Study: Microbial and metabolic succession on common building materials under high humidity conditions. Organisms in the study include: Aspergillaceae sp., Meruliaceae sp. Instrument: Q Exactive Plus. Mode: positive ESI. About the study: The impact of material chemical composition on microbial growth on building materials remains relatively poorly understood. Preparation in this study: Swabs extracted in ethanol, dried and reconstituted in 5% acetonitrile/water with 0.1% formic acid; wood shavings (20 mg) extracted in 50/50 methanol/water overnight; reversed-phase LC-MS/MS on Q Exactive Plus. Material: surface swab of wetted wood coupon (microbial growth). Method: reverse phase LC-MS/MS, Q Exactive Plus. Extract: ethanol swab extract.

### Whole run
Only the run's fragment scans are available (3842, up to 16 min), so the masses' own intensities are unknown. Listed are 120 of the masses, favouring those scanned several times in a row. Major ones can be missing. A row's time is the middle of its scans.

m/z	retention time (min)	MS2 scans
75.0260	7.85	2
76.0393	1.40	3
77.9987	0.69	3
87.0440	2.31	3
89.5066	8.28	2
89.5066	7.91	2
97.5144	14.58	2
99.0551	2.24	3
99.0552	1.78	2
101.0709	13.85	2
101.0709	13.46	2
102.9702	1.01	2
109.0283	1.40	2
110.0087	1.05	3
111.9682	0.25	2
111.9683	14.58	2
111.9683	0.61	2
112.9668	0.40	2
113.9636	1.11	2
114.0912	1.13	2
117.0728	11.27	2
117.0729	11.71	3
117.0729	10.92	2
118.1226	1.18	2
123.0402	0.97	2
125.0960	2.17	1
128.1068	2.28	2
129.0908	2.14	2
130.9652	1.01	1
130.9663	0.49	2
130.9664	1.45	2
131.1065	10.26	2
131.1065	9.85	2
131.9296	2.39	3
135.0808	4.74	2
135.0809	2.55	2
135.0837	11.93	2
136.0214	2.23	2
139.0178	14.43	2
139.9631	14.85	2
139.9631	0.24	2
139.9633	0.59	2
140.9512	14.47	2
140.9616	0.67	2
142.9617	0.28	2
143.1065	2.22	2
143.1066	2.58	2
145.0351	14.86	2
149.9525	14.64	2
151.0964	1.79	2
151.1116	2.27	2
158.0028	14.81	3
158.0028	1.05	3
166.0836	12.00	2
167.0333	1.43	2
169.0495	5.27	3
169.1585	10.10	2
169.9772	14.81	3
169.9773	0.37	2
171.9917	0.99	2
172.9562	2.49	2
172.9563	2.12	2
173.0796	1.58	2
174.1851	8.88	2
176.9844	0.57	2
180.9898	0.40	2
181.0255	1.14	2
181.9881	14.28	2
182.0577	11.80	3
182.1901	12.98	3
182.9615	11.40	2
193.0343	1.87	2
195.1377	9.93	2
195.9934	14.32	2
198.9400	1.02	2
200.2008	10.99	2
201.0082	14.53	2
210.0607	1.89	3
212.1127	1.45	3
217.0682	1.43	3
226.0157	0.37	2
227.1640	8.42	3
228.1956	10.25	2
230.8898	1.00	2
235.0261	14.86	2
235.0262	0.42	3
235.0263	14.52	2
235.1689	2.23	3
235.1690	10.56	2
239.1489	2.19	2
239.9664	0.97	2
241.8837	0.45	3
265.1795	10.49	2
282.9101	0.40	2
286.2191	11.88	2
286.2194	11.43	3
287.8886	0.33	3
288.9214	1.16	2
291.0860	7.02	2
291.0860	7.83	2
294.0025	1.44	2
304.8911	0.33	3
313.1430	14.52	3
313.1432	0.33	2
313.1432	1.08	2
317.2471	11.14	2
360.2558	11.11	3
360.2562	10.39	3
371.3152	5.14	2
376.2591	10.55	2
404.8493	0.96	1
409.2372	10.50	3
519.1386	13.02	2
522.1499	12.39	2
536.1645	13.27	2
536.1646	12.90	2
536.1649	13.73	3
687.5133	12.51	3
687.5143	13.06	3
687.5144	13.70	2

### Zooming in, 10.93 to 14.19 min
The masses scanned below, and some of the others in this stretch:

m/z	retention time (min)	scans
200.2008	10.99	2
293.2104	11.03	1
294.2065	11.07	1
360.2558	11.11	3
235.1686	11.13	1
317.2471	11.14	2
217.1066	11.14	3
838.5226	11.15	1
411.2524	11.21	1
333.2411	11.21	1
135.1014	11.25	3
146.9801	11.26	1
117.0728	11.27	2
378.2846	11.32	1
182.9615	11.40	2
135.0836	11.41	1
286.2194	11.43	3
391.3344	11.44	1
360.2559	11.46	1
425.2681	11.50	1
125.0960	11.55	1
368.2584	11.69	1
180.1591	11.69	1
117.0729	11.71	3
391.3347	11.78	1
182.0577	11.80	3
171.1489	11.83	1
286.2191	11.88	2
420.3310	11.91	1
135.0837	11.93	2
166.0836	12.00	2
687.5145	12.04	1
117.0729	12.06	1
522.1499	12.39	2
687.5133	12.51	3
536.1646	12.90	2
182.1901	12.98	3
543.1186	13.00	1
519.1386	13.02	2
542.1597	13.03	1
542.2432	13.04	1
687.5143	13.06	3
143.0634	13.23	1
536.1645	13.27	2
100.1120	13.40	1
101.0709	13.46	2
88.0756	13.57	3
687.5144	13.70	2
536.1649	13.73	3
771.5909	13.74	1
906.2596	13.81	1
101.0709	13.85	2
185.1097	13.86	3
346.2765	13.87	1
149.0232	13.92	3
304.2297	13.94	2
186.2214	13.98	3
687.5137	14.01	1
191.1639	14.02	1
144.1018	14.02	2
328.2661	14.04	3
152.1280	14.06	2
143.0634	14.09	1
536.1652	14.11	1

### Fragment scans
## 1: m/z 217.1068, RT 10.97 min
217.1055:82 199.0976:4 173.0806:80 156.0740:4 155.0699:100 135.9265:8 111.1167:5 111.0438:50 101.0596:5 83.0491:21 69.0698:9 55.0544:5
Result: Composition C10H17O5+; not identified further.
Peak formulas, by exact mass:
- 55.0544: C4H7+ (C6H10O5 lost)
- 69.0698: C5H9+ (C5H8O5 lost)
- 83.0491: C5H7O+ (C5H10O4 lost)
- 101.0596: C5H9O2+ (C5H8O3 lost)
- 111.0438: C6H7O2+ (C4H10O3 lost)
- 111.1167: C8H15+ (C2H2O5 lost)
- 155.0699: C8H11O3+ (C2H6O2 lost)
- 173.0806: C8H13O4+ (C2H4O lost)
- 217.1055: C10H17O5+ precursor

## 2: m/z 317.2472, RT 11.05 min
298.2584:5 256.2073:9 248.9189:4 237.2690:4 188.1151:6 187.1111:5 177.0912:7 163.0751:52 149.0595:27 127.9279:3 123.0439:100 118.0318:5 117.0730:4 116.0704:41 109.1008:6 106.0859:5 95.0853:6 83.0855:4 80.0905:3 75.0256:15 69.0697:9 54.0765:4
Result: Composition C21H33O2+; not identified further.
Peak formulas, by exact mass:
- 69.0697: C5H9+
- 83.0855: C6H11+
- 95.0853: C7H11+
- 109.1008: C8H13+
- 123.0439: C7H7O2+ (C14H26 lost)
- 149.0595: C9H9O2+ (C12H24 lost)
- 163.0751: C10H11O2+ (C11H22 lost)
- 177.0912: C11H13O2+ (C10H20 lost)
- 187.1111: C13H15O+ (C8H18O lost)

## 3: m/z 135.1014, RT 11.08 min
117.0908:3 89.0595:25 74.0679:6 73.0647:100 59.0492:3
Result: Composition C6H15O3+; not identified further.
Peak formulas, by exact mass:
- 73.0647: C4H9O+ (C2H6O2 lost)
- 89.0595: C4H9O2+ (C2H6O lost)

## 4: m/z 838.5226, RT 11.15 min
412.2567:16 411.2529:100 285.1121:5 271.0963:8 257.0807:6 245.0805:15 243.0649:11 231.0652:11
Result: C52H72NO8+; most likely C26H34O4 as [2M+NH4]+. No structure assigned. Another ion of the same compound would help confirm this.
Peak formulas, by exact mass:
- 231.0652: C13H11O4+
- 243.0649: C14H11O4+
- 245.0805: C14H13O4+
- 257.0807: C15H13O4+
- 271.0963: C16H15O4+
- 285.1121: C17H17O4+
- 411.2529: C26H35O4+

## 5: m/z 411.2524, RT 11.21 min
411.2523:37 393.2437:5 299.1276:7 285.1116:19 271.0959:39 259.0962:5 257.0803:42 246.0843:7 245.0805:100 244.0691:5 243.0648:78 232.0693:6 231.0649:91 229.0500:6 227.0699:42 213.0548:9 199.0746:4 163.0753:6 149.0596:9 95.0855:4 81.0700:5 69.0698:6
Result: Comes out with scan 4, and the two masses fit one molecule, C26H34O4, as [2M+NH4]+ there and [M+H]+ here. That would make the ion C26H35O4+.
Peak formulas, by exact mass:
- 69.0698: C5H9+
- 81.0700: C6H9+
- 95.0855: C7H11+
- 149.0596: C9H9O2+
- 163.0753: C10H11O2+
- 199.0746: C13H11O2+
- 213.0548: C13H9O3+ (C13H26O lost)
- 227.0699: C14H11O3+ (C12H24O lost)
- 229.0500: C13H9O4+ (C13H26 lost)
- 231.0649: C13H11O4+ (C13H24 lost)
- 243.0648: C14H11O4+ (C12H24 lost)
- 245.0805: C14H13O4+ (C12H22 lost)
- 257.0803: C15H13O4+ (C11H22 lost)
- 259.0962: C15H15O4+ (C11H20 lost)
- 271.0959: C16H15O4+ (C10H20 lost)
- 285.1116: C17H17O4+ (C9H18 lost)
- 299.1276: C18H19O4+ (C8H16 lost)
- 393.2437: C26H33O3+ (H2O lost)
- 411.2523: C26H35O4+ precursor

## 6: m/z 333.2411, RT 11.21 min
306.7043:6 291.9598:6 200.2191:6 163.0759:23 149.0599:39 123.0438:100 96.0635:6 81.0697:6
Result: Composition C21H33O3+; not identified further.
Peak formulas, by exact mass:
- 81.0697: C6H9+
- 123.0438: C7H7O2+
- 149.0599: C9H9O2+ (C12H24O lost)
- 163.0759: C10H11O2+ (C11H22O lost)

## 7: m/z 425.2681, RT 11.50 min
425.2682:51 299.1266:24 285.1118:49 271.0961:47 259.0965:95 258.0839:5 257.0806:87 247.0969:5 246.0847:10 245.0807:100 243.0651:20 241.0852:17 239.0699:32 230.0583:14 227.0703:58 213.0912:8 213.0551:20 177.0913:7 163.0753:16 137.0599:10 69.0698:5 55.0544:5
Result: [M+H]+ of C27H36O4; a weak lead is COc1cc(O)cc2c1-c1c(O)cc(cc1O)CCCCCCCC=CCCCCC2 or something close to it.
Peak formulas, by exact mass:
- 55.0544: C4H7+
- 69.0698: C5H9+
- 137.0599: C8H9O2+
- 163.0753: C10H11O2+
- 177.0913: C11H13O2+
- 213.0551: C13H9O3+
- 213.0912: C14H13O2+
- 227.0703: C14H11O3+ (C13H26O lost)
- 230.0583: C13H10O4+•
- 239.0699: C15H11O3+ (C12H26O lost)
- 241.0852: C15H13O3+ (C12H24O lost)
- 243.0651: C14H11O4+ (C13H26 lost)
- 245.0807: C14H13O4+ (C13H24 lost)
- 247.0969: C14H15O4+ (C13H22 lost)
- 257.0806: C15H13O4+ (C12H24 lost)
- 259.0965: C15H15O4+ (C12H22 lost)
- 271.0961: C16H15O4+ (C11H22 lost)
- 285.1118: C17H17O4+ (C10H20 lost)
- 299.1266: C18H19O4+ (C9H18 lost)
- 425.2682: C27H37O4+ precursor
Chance of each structure for C27H36O4 [M+H]+:
- COc1cc(O)cc2c1-c1c(O)cc(cc1O)CCCCCCCC=CCCCCC2: 27%
- something else: 73%

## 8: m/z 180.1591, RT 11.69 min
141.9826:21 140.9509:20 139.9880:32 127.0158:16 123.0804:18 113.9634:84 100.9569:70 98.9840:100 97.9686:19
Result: Tentative composition C8H22NO3+. Another ion of the same compound would help confirm this. Some main peaks are unassigned, so the spectrum may be mixed.

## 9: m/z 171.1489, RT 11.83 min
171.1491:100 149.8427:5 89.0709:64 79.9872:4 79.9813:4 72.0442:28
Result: C9H19N2O+; most likely C9H18N2O as [M+H]+. No structure assigned.
Peak formulas, by exact mass:
- 72.0442: C3H6NO+ (C6H13N lost)
- 89.0709: C3H9N2O+ (C6H10 lost)
- 171.1491: C9H19N2O+ precursor
Chance of each structure for C9H18N2O [M+H]+:
- 3-Cyclohexyl-1,1-dimethylurea, CN(C)C(=O)NC1CCCCC1: 42%
- something else: 58%

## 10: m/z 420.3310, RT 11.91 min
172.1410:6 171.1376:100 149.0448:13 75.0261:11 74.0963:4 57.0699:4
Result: C22H46NO6+; most likely C22H42O6 as [M+NH4]+. No structure assigned.
Peak formulas, by exact mass:
- 149.0448: C5H9O5+
- 171.1376: C10H19O2+
Chance of each structure for C22H42O6 [M+NH4]+:
- Triethylene glycol bis(2-ethylhexanoate), CCCCC(CC)C(=O)OCCOCCOCCOC(=O)C(CC)CCCC: 22%
- 2-[2-(2-octanoyloxyethoxy)ethoxy]ethyl octanoate, CCCCCCCC(=O)OCCOCCOCCOC(=O)CCCCCCC: 4%
- something else: 74%

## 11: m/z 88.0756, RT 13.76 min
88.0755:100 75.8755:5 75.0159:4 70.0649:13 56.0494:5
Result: C4H10NO+; most likely C4H9NO as [M+H]+. No structure assigned.
Peak formulas, by exact mass:
- 56.0494: C3H6N+ (CH4O lost)
- 70.0649: C4H8N+ (H2O lost)
- 88.0755: C4H10NO+ precursor
Chance of each structure for C4H9NO [M+H]+:
- 2-(1-Aziridinyl)ethanol, OCCN1CC1: 34%
- 2-aminobut-2-en-1-ol, CC=C(N)CO: 5%
- 1-imino-2-methylpropan-2-ol, CC(C)(O)C=N: 4%
- butanal oxime, CCCC=NO: 3%
- something else: 54%

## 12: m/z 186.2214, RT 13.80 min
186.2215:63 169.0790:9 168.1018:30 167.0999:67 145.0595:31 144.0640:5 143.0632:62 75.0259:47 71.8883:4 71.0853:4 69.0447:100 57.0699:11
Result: Tentative composition C12H28N+. This scan alone may not settle the call. Some main peaks are unassigned, so the spectrum may be mixed.

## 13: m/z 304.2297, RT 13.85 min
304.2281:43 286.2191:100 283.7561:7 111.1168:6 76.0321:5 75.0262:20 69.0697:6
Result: Tentative composition C16H34NO2S+. This scan alone may not settle the call.
Peak formulas, by exact mass:
- 69.0697: C5H9+
- 75.0262: C3H7S+
- 111.1168: C8H15+ (C8H19NO2S lost)
- 286.2191: C16H32NOS+ (H2O lost)
- 304.2281: C16H34NO2S+ precursor
Chance of each structure for C16H33NO2S [M+H]+:
- 4-[[methyl(9-sulfanylnonyl)amino]methyl]oxan-4-ol, CN(CCCCCCCCCS)CC1(O)CCOCC1: 23%
- something else: 77%

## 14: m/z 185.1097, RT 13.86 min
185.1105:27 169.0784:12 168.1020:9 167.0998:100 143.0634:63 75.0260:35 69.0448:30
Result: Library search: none. No formula scored well. Precursor loses H2O to 167.0998, C3H6 to 143.0634. By mass alone: 69.0448 C3H5N2+.

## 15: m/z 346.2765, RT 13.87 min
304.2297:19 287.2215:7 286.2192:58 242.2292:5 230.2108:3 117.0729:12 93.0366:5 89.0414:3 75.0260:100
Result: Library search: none. Tentative formulas, best first: C19H40NO2S+ 0.32. Precursor loses C3H6 to 304.2297.

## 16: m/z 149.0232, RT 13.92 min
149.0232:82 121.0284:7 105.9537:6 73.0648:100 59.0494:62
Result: Composition C8H5O3+; not identified further. This scan alone may not settle the call. Some main peaks are unassigned, so the spectrum may be mixed.

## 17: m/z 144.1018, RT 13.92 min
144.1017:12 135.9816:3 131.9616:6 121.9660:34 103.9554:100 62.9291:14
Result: Tentative composition C7H14NO2+. Some main peaks are unassigned, so the spectrum may be mixed.

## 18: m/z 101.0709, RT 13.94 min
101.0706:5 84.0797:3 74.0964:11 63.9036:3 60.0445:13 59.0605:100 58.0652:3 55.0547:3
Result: C4H9N2O+; most likely C4H8N2O as [M+H]+. No structure assigned.
Peak formulas, by exact mass:
- 59.0605: C2H7N2+ (C2H2O lost)
- 60.0445: C2H6NO+ (C2H3N lost)
- 101.0706: C4H9N2O+ precursor
Chance of each structure for C4H8N2O [M+H]+:
- N-(1-aminoethylidene)acetamide, CC(=O)N=C(C)N: 20%
- N-(methyliminomethyl)acetamide, CN=CNC(C)=O: 5%
- something else: 75%

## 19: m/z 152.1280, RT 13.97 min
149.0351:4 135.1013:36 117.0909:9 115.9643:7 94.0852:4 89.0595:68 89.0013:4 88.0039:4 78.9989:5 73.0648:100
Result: Likely 2-(2-Ethoxyethoxy)ethanol, CCOCCOCCO (C6H14O3, [M+NH4]+).
Peak formulas, by exact mass:
- 73.0648: C4H9O+ (piece *CCOCC)
- 89.0595: C4H9O2+
- 117.0909: C6H13O2+ (H2O + NH3 lost)
- 135.1013: C6H15O3+ (NH3 lost)
Chance of each structure for C6H14O3 [M+NH4]+:
- 2-(2-Ethoxyethoxy)ethanol, CCOCCOCCO: 80%
- something else: 20%

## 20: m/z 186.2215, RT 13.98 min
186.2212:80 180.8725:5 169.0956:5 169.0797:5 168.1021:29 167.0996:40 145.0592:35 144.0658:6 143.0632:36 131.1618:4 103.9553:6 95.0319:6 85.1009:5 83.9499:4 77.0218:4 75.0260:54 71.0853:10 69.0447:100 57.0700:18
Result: Tentative composition C12H28N+. The call may need more than this one scan. Some main peaks are unassigned, so the spectrum may be mixed.

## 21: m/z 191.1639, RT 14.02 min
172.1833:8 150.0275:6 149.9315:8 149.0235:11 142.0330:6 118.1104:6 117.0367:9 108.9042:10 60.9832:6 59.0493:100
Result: C10H23O3+; most likely C10H22O3 as [M+H]+. No structure assigned. This scan alone may not settle the call.
Peak formulas, by exact mass:
- 59.0493: C3H7O+ (C7H16O2 lost)

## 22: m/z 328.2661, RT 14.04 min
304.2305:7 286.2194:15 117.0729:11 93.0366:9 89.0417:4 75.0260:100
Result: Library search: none. Tentative formulas, best first: C19H38NOS+ 0.43. Precursor loses C3H6 to 286.2194.

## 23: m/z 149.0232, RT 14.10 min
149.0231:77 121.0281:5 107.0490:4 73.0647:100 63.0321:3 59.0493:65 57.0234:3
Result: Composition C8H5O3+; not identified further. This scan alone may not settle the call. Some main peaks are unassigned, so the spectrum may be mixed.

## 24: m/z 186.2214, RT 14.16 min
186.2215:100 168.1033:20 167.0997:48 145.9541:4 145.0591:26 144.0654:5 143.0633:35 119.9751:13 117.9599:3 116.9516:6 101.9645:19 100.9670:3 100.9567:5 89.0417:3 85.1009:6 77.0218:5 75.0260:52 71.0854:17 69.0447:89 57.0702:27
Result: Tentative composition C12H28N+. This scan alone may not settle the call. Some main peaks are unassigned, so the spectrum may be mixed.

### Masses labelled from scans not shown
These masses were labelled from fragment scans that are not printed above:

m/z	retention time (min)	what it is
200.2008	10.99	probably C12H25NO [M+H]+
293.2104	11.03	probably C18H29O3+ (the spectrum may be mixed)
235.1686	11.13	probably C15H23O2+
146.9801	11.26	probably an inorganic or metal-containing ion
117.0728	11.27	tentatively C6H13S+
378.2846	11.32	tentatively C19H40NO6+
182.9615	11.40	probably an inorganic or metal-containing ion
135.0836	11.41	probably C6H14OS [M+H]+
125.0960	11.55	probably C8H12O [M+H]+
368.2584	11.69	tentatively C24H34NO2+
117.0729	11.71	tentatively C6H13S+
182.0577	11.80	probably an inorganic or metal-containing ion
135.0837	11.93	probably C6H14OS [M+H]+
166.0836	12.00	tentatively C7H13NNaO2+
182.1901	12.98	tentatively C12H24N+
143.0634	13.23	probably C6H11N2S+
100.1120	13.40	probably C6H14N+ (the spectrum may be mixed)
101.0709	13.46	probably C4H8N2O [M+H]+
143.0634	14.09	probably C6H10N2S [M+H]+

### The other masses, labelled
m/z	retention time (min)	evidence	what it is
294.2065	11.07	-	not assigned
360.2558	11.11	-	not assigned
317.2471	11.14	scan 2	C21H33O2+
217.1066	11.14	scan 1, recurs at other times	C10H17O5+ (perhaps background, or a peak's tail)
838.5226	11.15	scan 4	probably C26H34O4 [2M+NH4]+
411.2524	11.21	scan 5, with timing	probably [M+H]+ of the molecule that gives 838.5226 (C26H34O4)
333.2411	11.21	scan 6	C21H33O3+
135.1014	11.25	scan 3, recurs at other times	C6H15O3+ (perhaps background, or a peak's tail)
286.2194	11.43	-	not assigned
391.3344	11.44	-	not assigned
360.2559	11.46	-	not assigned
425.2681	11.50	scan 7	tentatively COc1cc(O)cc2c1-c1c(O)cc(cc1O)CCCCCCCC=CCCCCC2 or an isomer, C27H36O4 [M+H]+
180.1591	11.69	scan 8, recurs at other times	tentatively C8H22NO3+ (the spectrum may be mixed) (perhaps background, or a peak's tail)
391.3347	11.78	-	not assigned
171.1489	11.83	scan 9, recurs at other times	probably C9H18N2O [M+H]+ (perhaps background, or a peak's tail)
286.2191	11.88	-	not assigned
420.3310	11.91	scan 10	probably C22H42O6 [M+NH4]+
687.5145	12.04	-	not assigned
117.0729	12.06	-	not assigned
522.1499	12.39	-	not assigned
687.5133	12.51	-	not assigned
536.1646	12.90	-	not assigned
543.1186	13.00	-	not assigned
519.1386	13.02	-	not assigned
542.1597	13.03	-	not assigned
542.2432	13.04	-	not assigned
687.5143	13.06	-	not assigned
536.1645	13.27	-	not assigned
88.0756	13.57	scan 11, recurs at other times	probably C4H9NO [M+H]+ (perhaps background, or a peak's tail)
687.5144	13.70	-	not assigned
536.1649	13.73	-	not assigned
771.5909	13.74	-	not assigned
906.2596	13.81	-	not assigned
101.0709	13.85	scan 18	probably C4H8N2O [M+H]+
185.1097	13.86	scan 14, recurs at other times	not assigned (perhaps background, or a peak's tail)
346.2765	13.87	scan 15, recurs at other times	not assigned (perhaps background, or a peak's tail)
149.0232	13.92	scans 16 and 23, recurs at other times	probably C8H5O3+ (the spectrum may be mixed) (perhaps background, or a peak's tail)
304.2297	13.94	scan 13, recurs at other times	tentatively C16H34NO2S+ (perhaps background, or a peak's tail)
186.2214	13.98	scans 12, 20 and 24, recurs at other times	tentatively C12H28N+ (the spectrum may be mixed) (perhaps background, or a peak's tail)
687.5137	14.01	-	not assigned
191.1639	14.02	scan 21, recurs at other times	probably C10H22O3 [M+H]+ (perhaps background, or a peak's tail)
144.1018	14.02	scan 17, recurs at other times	tentatively C7H14NO2+ (the spectrum may be mixed) (perhaps background, or a peak's tail)
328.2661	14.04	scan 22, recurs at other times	not assigned (perhaps background, or a peak's tail)
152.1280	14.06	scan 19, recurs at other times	likely 2-(2-Ethoxyethoxy)ethanol, C6H14O3 [M+NH4]+, usually a lab contaminant (perhaps background, or a peak's tail)
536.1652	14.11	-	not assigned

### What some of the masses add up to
- At 11.15 min, 2 masses probably come from one molecule, C26H34O4: 838.5226 [2M+NH4]+ and 411.2524 [M+H]+.